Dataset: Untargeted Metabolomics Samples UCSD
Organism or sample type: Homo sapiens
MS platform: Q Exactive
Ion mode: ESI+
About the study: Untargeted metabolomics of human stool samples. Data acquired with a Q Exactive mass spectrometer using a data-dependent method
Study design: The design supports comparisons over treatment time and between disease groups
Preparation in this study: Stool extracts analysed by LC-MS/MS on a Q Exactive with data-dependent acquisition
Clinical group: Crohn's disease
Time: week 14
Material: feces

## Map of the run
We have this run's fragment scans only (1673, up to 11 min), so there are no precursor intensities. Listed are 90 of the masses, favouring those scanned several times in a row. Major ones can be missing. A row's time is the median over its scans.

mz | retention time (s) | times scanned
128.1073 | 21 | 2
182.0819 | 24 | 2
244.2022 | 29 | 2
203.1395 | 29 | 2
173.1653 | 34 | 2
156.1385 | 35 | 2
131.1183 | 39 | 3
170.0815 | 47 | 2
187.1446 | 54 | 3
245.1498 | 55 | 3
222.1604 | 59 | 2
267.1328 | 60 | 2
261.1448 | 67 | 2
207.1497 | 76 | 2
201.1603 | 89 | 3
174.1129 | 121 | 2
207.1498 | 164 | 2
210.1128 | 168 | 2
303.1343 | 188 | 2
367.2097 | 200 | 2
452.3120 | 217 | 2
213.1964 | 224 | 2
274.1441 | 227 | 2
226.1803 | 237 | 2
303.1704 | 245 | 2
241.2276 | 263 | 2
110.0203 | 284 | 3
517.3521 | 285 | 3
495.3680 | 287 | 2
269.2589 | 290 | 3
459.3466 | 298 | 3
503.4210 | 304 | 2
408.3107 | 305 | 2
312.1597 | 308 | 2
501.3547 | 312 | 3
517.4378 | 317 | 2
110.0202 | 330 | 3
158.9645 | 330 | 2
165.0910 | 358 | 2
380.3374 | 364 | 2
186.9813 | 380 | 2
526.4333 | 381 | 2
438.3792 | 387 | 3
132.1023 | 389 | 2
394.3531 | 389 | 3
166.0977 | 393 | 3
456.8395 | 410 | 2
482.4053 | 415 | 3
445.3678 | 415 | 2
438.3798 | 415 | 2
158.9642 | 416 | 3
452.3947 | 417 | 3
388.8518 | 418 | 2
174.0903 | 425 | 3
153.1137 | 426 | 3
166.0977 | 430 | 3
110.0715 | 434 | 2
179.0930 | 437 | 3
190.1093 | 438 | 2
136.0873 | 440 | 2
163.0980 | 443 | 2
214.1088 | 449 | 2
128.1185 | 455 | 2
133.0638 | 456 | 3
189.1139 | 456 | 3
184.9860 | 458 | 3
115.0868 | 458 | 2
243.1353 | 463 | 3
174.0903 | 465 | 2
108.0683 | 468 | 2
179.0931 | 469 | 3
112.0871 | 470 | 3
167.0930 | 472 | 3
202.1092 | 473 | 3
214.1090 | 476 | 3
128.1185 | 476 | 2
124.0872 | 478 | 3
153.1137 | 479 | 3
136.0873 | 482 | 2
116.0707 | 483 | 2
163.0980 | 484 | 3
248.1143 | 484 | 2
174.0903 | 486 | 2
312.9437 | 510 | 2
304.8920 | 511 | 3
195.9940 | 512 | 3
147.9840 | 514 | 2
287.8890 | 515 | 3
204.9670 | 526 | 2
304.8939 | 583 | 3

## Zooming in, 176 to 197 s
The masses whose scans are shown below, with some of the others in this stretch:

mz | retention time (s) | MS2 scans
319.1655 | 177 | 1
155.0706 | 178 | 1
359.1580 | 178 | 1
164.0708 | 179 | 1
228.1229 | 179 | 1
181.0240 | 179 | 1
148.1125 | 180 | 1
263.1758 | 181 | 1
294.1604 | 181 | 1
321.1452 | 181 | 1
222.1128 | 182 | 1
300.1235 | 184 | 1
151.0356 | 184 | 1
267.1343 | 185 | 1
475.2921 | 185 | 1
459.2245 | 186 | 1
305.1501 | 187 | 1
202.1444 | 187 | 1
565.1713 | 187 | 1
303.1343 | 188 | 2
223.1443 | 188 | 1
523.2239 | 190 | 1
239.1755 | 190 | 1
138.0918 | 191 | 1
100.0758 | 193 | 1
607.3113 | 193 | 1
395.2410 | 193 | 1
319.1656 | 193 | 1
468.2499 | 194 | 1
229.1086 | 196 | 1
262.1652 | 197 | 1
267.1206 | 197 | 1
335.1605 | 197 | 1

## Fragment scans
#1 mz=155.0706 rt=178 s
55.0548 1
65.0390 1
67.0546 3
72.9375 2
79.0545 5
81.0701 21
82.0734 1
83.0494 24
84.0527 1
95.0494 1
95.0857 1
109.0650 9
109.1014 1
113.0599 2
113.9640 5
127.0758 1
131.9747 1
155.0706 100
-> Composition C8H11O3+; not identified further.
Peaks: m/z 55.0548 C4H7+ | m/z 67.0546 C5H7+ (loss of C3H4O3) | m/z 79.0545 C6H7+ (loss of C2H4O3) | m/z 81.0701 C6H9+ (loss of C2H2O3) | m/z 83.0494 C5H7O+ (loss of C3H4O2) | m/z 95.0494 C6H7O+ (loss of C2H4O2) | m/z 109.0650 C7H9O+ (loss of CH2O2) | m/z 113.0599 C6H9O2+ (loss of C2H2O) | m/z 127.0758 C7H11O2+ (loss of CO) | m/z 155.0706 C8H11O3+ (precursor)
Ranked candidates for C8H10O3 [M+H]+: 0.30 hexahydrophthalic anhydride, O=C1OC(=O)C2CCCCC12 | 0.70 something else

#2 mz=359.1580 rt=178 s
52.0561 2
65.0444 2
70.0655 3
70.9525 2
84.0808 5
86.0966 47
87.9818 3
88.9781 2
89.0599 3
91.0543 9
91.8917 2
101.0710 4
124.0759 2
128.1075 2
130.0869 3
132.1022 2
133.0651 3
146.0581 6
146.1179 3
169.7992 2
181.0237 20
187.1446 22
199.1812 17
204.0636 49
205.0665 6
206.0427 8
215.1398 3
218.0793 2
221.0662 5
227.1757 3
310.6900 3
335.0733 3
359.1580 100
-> Likely formula C17H24N2O5 ([M+Na]+, ion C17H24N2NaO5+). This scan alone may not settle the call.
Peaks: m/z 70.0655 C4H8N+ | m/z 84.0808 C5H10N+ | m/z 86.0966 C5H12N+ | m/z 91.0543 C7H7+ | m/z 101.0710 C4H9N2O+ | m/z 124.0759 C7H10NO+ | m/z 128.1075 C7H14NO+ | m/z 130.0869 C6H12NO2+ | m/z 132.1022 C6H14NO2+ | m/z 133.0651 C9H9O+ | m/z 146.0581 C7H9NNaO+ | m/z 146.1179 C7H16NO2+ | m/z 187.1446 C9H19N2O2+ | m/z 204.0636 C9H11NNaO3+ | m/z 206.0427 C8H9NNaO4+ | m/z 215.1398 C10H19N2O3+ | m/z 218.0793 C10H13NNaO3+ | m/z 359.1580 C17H24N2NaO5+ (precursor)

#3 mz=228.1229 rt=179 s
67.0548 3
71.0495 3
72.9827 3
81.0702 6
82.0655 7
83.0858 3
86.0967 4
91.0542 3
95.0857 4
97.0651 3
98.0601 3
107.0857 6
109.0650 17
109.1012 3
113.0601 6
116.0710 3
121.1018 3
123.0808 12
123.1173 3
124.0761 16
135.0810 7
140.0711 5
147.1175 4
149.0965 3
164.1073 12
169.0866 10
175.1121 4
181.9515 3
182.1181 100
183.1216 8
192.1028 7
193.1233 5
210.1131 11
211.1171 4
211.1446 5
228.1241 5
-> Likely formula C11H17NO4 ([M+H]+, ion C11H18NO4+).
Peaks: m/z 81.0702 C6H9+ | m/z 82.0655 C5H8N+ | m/z 86.0967 C5H12N+ | m/z 95.0857 C7H11+ | m/z 107.0857 C8H11+ | m/z 109.0650 C7H9O+ | m/z 113.0601 C6H9O2+ | m/z 123.0808 C8H11O+ | m/z 124.0761 C7H10NO+ | m/z 135.0810 C9H11O+ (loss of C2H7NO3) | m/z 140.0711 C7H10NO2+ (loss of C4H8O2) | m/z 164.1073 C10H14NO+ (loss of CH2O2 + H2O) | m/z 169.0866 C9H13O3+ (loss of C2H5NO) | m/z 182.1181 C10H16NO2+ (loss of CH2O2) | m/z 192.1028 C11H14NO2+ (loss of 2 H2O) | m/z 210.1131 C11H16NO3+ (loss of H2O) | m/z 228.1241 C11H18NO4+ (precursor)
Ranked candidates for C11H17NO4 [M+H]+: 0.06 2-amino-8-methylidene-7,9-dioxodecanoic acid, C=C(C(C)=O)C(=O)CCCCC(N)C(=O)O | 0.05 1-(5-oxohexanoyl)pyrrolidine-2-carboxylic acid, CC(=O)CCCC(=O)N1CCCC1C(=O)O | 0.89 something else

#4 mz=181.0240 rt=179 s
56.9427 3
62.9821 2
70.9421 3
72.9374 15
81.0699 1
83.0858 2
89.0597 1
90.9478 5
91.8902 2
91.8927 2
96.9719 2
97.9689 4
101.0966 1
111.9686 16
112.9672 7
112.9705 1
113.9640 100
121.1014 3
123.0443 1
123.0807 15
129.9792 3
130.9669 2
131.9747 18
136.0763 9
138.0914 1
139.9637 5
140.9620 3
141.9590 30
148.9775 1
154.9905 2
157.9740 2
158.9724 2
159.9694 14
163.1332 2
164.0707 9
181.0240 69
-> Likely inorganic or metal-containing ion.

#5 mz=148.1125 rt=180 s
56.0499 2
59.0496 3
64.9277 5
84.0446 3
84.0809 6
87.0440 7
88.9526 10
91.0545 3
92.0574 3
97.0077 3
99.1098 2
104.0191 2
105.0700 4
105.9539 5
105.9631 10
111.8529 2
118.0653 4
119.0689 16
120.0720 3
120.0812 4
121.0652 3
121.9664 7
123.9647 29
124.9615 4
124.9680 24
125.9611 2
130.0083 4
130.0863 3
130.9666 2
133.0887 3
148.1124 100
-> Best ion formula, uncertain: C10H14N+.

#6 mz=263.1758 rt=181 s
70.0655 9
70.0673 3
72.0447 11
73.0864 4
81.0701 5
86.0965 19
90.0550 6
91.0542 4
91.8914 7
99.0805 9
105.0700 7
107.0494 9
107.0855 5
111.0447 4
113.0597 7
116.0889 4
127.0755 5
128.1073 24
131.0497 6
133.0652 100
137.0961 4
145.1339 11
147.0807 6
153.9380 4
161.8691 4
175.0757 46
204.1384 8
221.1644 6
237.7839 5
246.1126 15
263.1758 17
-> Best ion formula, uncertain: C15H23N2O2+.
Peaks: m/z 70.0655 C4H8N+ | m/z 72.0447 C3H6NO+ | m/z 81.0701 C6H9+ | m/z 86.0965 C5H12N+ | m/z 90.0550 C3H8NO2+ | m/z 91.0542 C7H7+ | m/z 99.0805 C6H11O+ | m/z 105.0700 C8H9+ | m/z 107.0494 C7H7O+ | m/z 107.0855 C8H11+ | m/z 111.0447 C6H7O2+ | m/z 113.0597 C6H9O2+ | m/z 127.0755 C7H11O2+ | m/z 128.1073 C7H14NO+ | m/z 131.0497 C9H7O+ | m/z 133.0652 C9H9O+ | m/z 137.0961 C9H13O+ | m/z 145.1339 C7H17N2O+ | m/z 147.0807 C10H11O+ | m/z 175.0757 C11H11O2+ (loss of C4H12N2) | m/z 204.1384 C13H18NO+ (loss of C2H5NO) | m/z 221.1644 C13H21N2O+ (loss of C2H2O) | m/z 263.1758 C15H23N2O2+ (precursor)

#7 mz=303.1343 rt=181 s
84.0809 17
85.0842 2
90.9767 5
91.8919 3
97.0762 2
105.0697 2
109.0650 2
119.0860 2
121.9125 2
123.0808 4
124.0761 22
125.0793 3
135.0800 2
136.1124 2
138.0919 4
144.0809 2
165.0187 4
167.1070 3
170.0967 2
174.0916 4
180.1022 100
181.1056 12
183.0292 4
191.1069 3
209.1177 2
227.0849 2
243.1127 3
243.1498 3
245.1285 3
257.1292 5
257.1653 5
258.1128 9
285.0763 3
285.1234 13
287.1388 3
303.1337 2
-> Likely formula C16H18N2O4 ([M+H]+, ion C16H19N2O4+).
Peaks: m/z 84.0809 C5H10N+ | m/z 124.0761 C7H10NO+ | m/z 165.0187 C8H5O4+ | m/z 174.0916 C11H12NO+ | m/z 180.1022 C10H14NO2+ | m/z 257.1292 C15H17N2O2+ (loss of CH2O2) | m/z 258.1128 C15H16NO3+ (loss of CH3NO) | m/z 285.1234 C16H17N2O3+ (loss of H2O) | m/z 303.1337 C16H19N2O4+ (precursor)

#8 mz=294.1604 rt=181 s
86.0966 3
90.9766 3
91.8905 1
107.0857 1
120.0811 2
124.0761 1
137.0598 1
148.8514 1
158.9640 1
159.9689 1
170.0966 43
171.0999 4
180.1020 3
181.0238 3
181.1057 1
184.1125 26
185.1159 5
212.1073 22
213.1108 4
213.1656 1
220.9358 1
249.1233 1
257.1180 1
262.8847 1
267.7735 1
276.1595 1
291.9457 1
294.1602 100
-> Neutral formula C18H19N3O ([M+H]+); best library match ondansetron, SMILES Cc1nccn1CC1CCc2c(c3ccccc3n2C)C1=O.
Peaks: m/z 170.0966 C12H12N+ | m/z 184.1125 C13H14N+ | m/z 212.1073 C14H14NO+ from *CC1CCc2c(c3ccccc3n2C)C1=O | m/z 294.1602 C18H20N3O+ (precursor)

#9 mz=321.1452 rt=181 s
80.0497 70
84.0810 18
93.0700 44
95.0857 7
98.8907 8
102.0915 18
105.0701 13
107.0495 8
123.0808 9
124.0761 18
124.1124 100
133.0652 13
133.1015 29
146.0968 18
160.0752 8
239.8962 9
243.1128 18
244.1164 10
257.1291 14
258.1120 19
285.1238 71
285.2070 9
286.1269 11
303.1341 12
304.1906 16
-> Best ion formula, uncertain: C16H21N2O5+.
Peaks: m/z 80.0497 C5H6N+ | m/z 84.0810 C5H10N+ | m/z 93.0700 C7H9+ | m/z 95.0857 C7H11+ | m/z 102.0915 C5H12NO+ | m/z 105.0701 C8H9+ | m/z 107.0495 C7H7O+ | m/z 123.0808 C8H11O+ | m/z 124.0761 C7H10NO+ | m/z 124.1124 C8H14N+ | m/z 133.0652 C9H9O+ | m/z 133.1015 C10H13+ | m/z 146.0968 C10H12N+ | m/z 160.0752 C10H10NO+ | m/z 243.1128 C14H15N2O2+ (loss of C2H6O3) | m/z 257.1291 C15H17N2O2+ (loss of CH2O2 + H2O) | m/z 258.1120 C15H16NO3+ (loss of CH5NO2) | m/z 285.1238 C16H17N2O3+ (loss of 2 H2O) | m/z 303.1341 C16H19N2O4+ (loss of H2O)

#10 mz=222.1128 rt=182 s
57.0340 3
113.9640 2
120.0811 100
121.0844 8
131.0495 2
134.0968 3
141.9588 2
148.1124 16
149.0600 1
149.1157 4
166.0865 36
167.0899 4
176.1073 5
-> Level 2: C12H15NO3 | [M+H]+ | c1(CC(NC(=O)CC)C(=O)O)ccccc1 No standard was run, so an isomer is possible.
Peaks: m/z 57.0340 C3H5O+ | m/z 120.0811 C8H10N+ phenylalanine immonium | m/z 131.0495 C9H7O+ (loss of C3H9NO2) | m/z 148.1124 C10H14N+ (loss of C2H2O3) | m/z 149.0600 C9H9O2+ from *C(Cc1ccccc1)C(=O)O | m/z 166.0865 C9H12NO2+ from *NC(Cc1ccccc1)C(=O)O | m/z 176.1073 C11H14NO+ (loss of CH2O2)

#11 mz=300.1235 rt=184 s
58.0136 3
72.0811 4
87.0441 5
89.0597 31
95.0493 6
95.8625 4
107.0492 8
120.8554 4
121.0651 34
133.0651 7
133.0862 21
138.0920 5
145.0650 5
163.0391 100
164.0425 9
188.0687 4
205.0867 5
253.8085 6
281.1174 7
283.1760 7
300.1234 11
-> Composition C17H18NO4+; not identified further.
Peaks: m/z 72.0811 C4H10N+ | m/z 87.0441 C4H7O2+ | m/z 95.0493 C6H7O+ | m/z 107.0492 C7H7O+ | m/z 121.0651 C8H9O+ | m/z 133.0651 C9H9O+ | m/z 138.0920 C8H12NO+ | m/z 145.0650 C10H9O+ | m/z 163.0391 C9H7O3+ | m/z 205.0867 C12H13O3+ (loss of C5H5NO) | m/z 300.1234 C17H18NO4+ (precursor)

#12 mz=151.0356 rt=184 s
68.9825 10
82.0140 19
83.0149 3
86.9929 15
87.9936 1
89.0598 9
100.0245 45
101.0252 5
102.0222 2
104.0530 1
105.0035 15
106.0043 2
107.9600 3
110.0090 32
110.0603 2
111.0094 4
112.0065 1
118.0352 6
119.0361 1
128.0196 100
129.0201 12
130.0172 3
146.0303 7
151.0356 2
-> Reads as magnesium adduct ion (MgC5H7N2O2+).

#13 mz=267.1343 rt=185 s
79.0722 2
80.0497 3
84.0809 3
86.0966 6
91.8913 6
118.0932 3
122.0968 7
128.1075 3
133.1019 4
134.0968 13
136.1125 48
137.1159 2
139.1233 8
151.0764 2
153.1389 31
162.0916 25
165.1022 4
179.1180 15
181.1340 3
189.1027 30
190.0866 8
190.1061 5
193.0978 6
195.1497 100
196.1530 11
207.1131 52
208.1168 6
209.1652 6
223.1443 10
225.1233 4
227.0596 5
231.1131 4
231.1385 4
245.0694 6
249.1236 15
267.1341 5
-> Likely formula C13H18N2O4 ([M+H]+, ion C13H19N2O4+).
Peaks: m/z 86.0966 C5H12N+ | m/z 122.0968 C8H12N+ | m/z 134.0968 C9H12N+ | m/z 136.1125 C9H14N+ | m/z 139.1233 C8H15N2+ | m/z 153.1389 C9H17N2+ | m/z 162.0916 C10H12NO+ | m/z 179.1180 C10H15N2O+ (loss of C3H4O3) | m/z 189.1027 C11H13N2O+ (loss of C2H6O3) | m/z 190.0866 C11H12NO2+ (loss of C2H7NO2) | m/z 193.0978 C10H13N2O2+ (loss of C3H6O2) | m/z 195.1497 C11H19N2O+ (loss of C2O3) | m/z 207.1131 C11H15N2O2+ (loss of C2H4O2) | m/z 223.1443 C12H19N2O2+ (loss of CO2) | m/z 225.1233 C11H17N2O3+ (loss of C2H2O) | m/z 231.1131 C13H15N2O2+ (loss of 2 H2O) | m/z 249.1236 C13H17N2O3+ (loss of H2O) | m/z 267.1341 C13H19N2O4+ (precursor)
Ranked candidates for C13H18N2O4 [M+H]+: 0.13 CC(=O)NCCCCCn1c(C=O)ccc1C(=O)O (in silico) | 0.04 CC(=O)NCCCCC1=C(C(=O)O)N2C(=O)CC2C1 | 0.03 CC(=O)NCCCCCn1cccc1C(=O)C(=O)O (in silico) | 0.80 something else

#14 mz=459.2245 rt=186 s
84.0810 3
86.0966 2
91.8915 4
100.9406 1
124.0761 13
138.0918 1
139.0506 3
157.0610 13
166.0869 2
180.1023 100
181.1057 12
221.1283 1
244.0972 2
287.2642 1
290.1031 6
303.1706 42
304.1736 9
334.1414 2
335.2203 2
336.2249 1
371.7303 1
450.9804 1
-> Fragments with one fitting formula: 157.0610 C6H9N2O3+, 124.0761 C7H10NO+. Formula candidates: C23H31N4O6+, score 0.44. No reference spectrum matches.

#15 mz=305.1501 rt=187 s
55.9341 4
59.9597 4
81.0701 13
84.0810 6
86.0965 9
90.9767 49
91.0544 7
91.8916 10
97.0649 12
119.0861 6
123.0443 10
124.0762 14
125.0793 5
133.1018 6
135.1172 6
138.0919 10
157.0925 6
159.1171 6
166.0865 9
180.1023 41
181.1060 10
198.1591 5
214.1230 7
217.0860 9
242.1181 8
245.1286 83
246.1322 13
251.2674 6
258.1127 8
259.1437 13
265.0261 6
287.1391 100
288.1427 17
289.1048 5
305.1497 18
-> Likely formula C16H20N2O4 ([M+H]+, ion C16H21N2O4+).
Peaks: m/z 81.0701 C6H9+ | m/z 84.0810 C5H10N+ | m/z 86.0965 C5H12N+ | m/z 91.0544 C7H7+ | m/z 97.0649 C6H9O+ | m/z 119.0861 C9H11+ | m/z 123.0443 C7H7O2+ | m/z 124.0762 C7H10NO+ | m/z 133.1018 C10H13+ | m/z 135.1172 C10H15+ | m/z 138.0919 C8H12NO+ | m/z 159.1171 C12H15+ | m/z 166.0865 C9H12NO2+ | m/z 180.1023 C10H14NO2+ | m/z 214.1230 C14H16NO+ (loss of C2H5NO3) | m/z 217.0860 C13H13O3+ (loss of C3H8N2O) | m/z 242.1181 C15H16NO2+ (loss of CH5NO2) | m/z 245.1286 C14H17N2O2+ (loss of C2H4O2) | m/z 258.1127 C15H16NO3+ (loss of CH5NO) | m/z 259.1437 C15H19N2O2+ (loss of CH2O2) | m/z 287.1391 C16H19N2O3+ (loss of H2O) | m/z 305.1497 C16H21N2O4+ (precursor)
Ranked candidates for C16H20N2O4 [M+H]+: 0.23 CCC1=C(C=C2NC(=O)C(CCC(=O)O)=C2C)NC(=O)C1C | 0.18 CCC1C(=O)NC(C=C2NC(=O)C(CCC(=O)O)=C2C)=C1C | 0.59 something else

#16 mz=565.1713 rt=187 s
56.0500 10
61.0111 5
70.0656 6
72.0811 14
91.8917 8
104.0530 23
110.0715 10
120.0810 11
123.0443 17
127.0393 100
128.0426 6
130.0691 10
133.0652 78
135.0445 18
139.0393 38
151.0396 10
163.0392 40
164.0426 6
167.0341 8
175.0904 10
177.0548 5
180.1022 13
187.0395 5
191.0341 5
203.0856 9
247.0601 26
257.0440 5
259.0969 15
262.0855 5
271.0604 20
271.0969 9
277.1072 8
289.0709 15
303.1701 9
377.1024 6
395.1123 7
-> Fragments with one fitting formula: 139.0393 C7H7O3+, 127.0393 C6H7O3+, 123.0443 C7H7O2+, 120.0810 C8H10N+, 110.0715 C5H8N3+, 72.0811 C4H10N+, 70.0656 C4H8N+, 56.0500 C3H6N+. Formula candidates: C23H29N6O9S+, score 0.09. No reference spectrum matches.

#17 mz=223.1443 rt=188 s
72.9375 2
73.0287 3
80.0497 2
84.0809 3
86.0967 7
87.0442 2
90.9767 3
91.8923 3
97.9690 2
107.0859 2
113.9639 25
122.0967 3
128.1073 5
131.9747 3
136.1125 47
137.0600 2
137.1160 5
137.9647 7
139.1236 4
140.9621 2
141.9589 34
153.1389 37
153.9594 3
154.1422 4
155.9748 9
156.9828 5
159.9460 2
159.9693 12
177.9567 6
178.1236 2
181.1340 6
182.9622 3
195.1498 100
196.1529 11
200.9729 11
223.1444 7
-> Best ion formula, uncertain: C12H19N2O2+.
Peaks: m/z 86.0967 C5H12N+ | m/z 128.1073 C7H14NO+ (loss of C5H5NO) | m/z 136.1125 C9H14N+ (loss of C3H5NO2) | m/z 139.1236 C8H15N2+ (loss of C4H4O2) | m/z 153.1389 C9H17N2+ (loss of C3H2O2) | m/z 181.1340 C10H17N2O+ (loss of C2H2O) | m/z 195.1498 C11H19N2O+ (loss of CO) | m/z 223.1444 C12H19N2O2+ (precursor)

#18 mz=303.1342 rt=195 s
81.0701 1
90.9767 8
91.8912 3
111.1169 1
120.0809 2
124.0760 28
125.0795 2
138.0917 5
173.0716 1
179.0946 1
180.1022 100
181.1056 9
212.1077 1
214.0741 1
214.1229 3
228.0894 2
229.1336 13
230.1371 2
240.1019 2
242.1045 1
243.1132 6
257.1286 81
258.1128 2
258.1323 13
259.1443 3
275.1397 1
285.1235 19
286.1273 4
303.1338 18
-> Composition C16H19N2O4+; not identified further.
Peaks: m/z 124.0760 C7H10NO+ | m/z 138.0917 C8H12NO+ | m/z 180.1022 C10H14NO2+ | m/z 229.1336 C14H17N2O+ (loss of C2H2O3) | m/z 243.1132 C14H15N2O2+ (loss of C2H4O2) | m/z 257.1286 C15H17N2O2+ (loss of CH2O2) | m/z 285.1235 C16H17N2O3+ (loss of H2O) | m/z 303.1338 C16H19N2O4+ (precursor)

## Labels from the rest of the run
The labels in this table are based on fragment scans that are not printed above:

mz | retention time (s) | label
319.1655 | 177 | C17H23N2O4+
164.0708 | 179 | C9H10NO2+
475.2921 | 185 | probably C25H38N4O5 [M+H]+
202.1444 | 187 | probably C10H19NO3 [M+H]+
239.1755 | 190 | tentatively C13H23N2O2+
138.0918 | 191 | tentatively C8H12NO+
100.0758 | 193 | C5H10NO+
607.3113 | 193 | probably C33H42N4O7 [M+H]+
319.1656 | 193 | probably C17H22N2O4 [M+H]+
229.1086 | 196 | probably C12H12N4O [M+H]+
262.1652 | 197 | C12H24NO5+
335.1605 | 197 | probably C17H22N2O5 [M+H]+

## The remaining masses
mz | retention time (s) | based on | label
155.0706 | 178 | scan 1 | C8H11O3+
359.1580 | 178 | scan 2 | probably C17H24N2O5 [M+Na]+
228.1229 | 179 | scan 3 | probably C11H17NO4 [M+H]+
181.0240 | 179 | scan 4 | probably an inorganic or metal-containing ion
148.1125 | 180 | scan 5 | tentatively C10H14N+
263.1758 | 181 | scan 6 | tentatively C15H23N2O2+
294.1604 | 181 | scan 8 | putatively ondansetron, C18H19N3O [M+H]+
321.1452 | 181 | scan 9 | tentatively C16H21N2O5+
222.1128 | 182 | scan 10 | putatively CCC(=O)NC(Cc1ccccc1)C(=O)O, C12H15NO3 [M+H]+
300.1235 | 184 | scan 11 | C17H18NO4+
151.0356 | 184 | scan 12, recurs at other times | probably a magnesium adduct ion (perhaps background, or a peak's tail)
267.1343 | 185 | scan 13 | probably C13H18N2O4 [M+H]+
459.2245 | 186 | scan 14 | not assigned
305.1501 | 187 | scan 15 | probably C16H20N2O4 [M+H]+
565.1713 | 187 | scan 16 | not assigned
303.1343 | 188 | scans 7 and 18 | probably C16H18N2O4 [M+H]+
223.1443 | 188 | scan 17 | tentatively C12H19N2O2+
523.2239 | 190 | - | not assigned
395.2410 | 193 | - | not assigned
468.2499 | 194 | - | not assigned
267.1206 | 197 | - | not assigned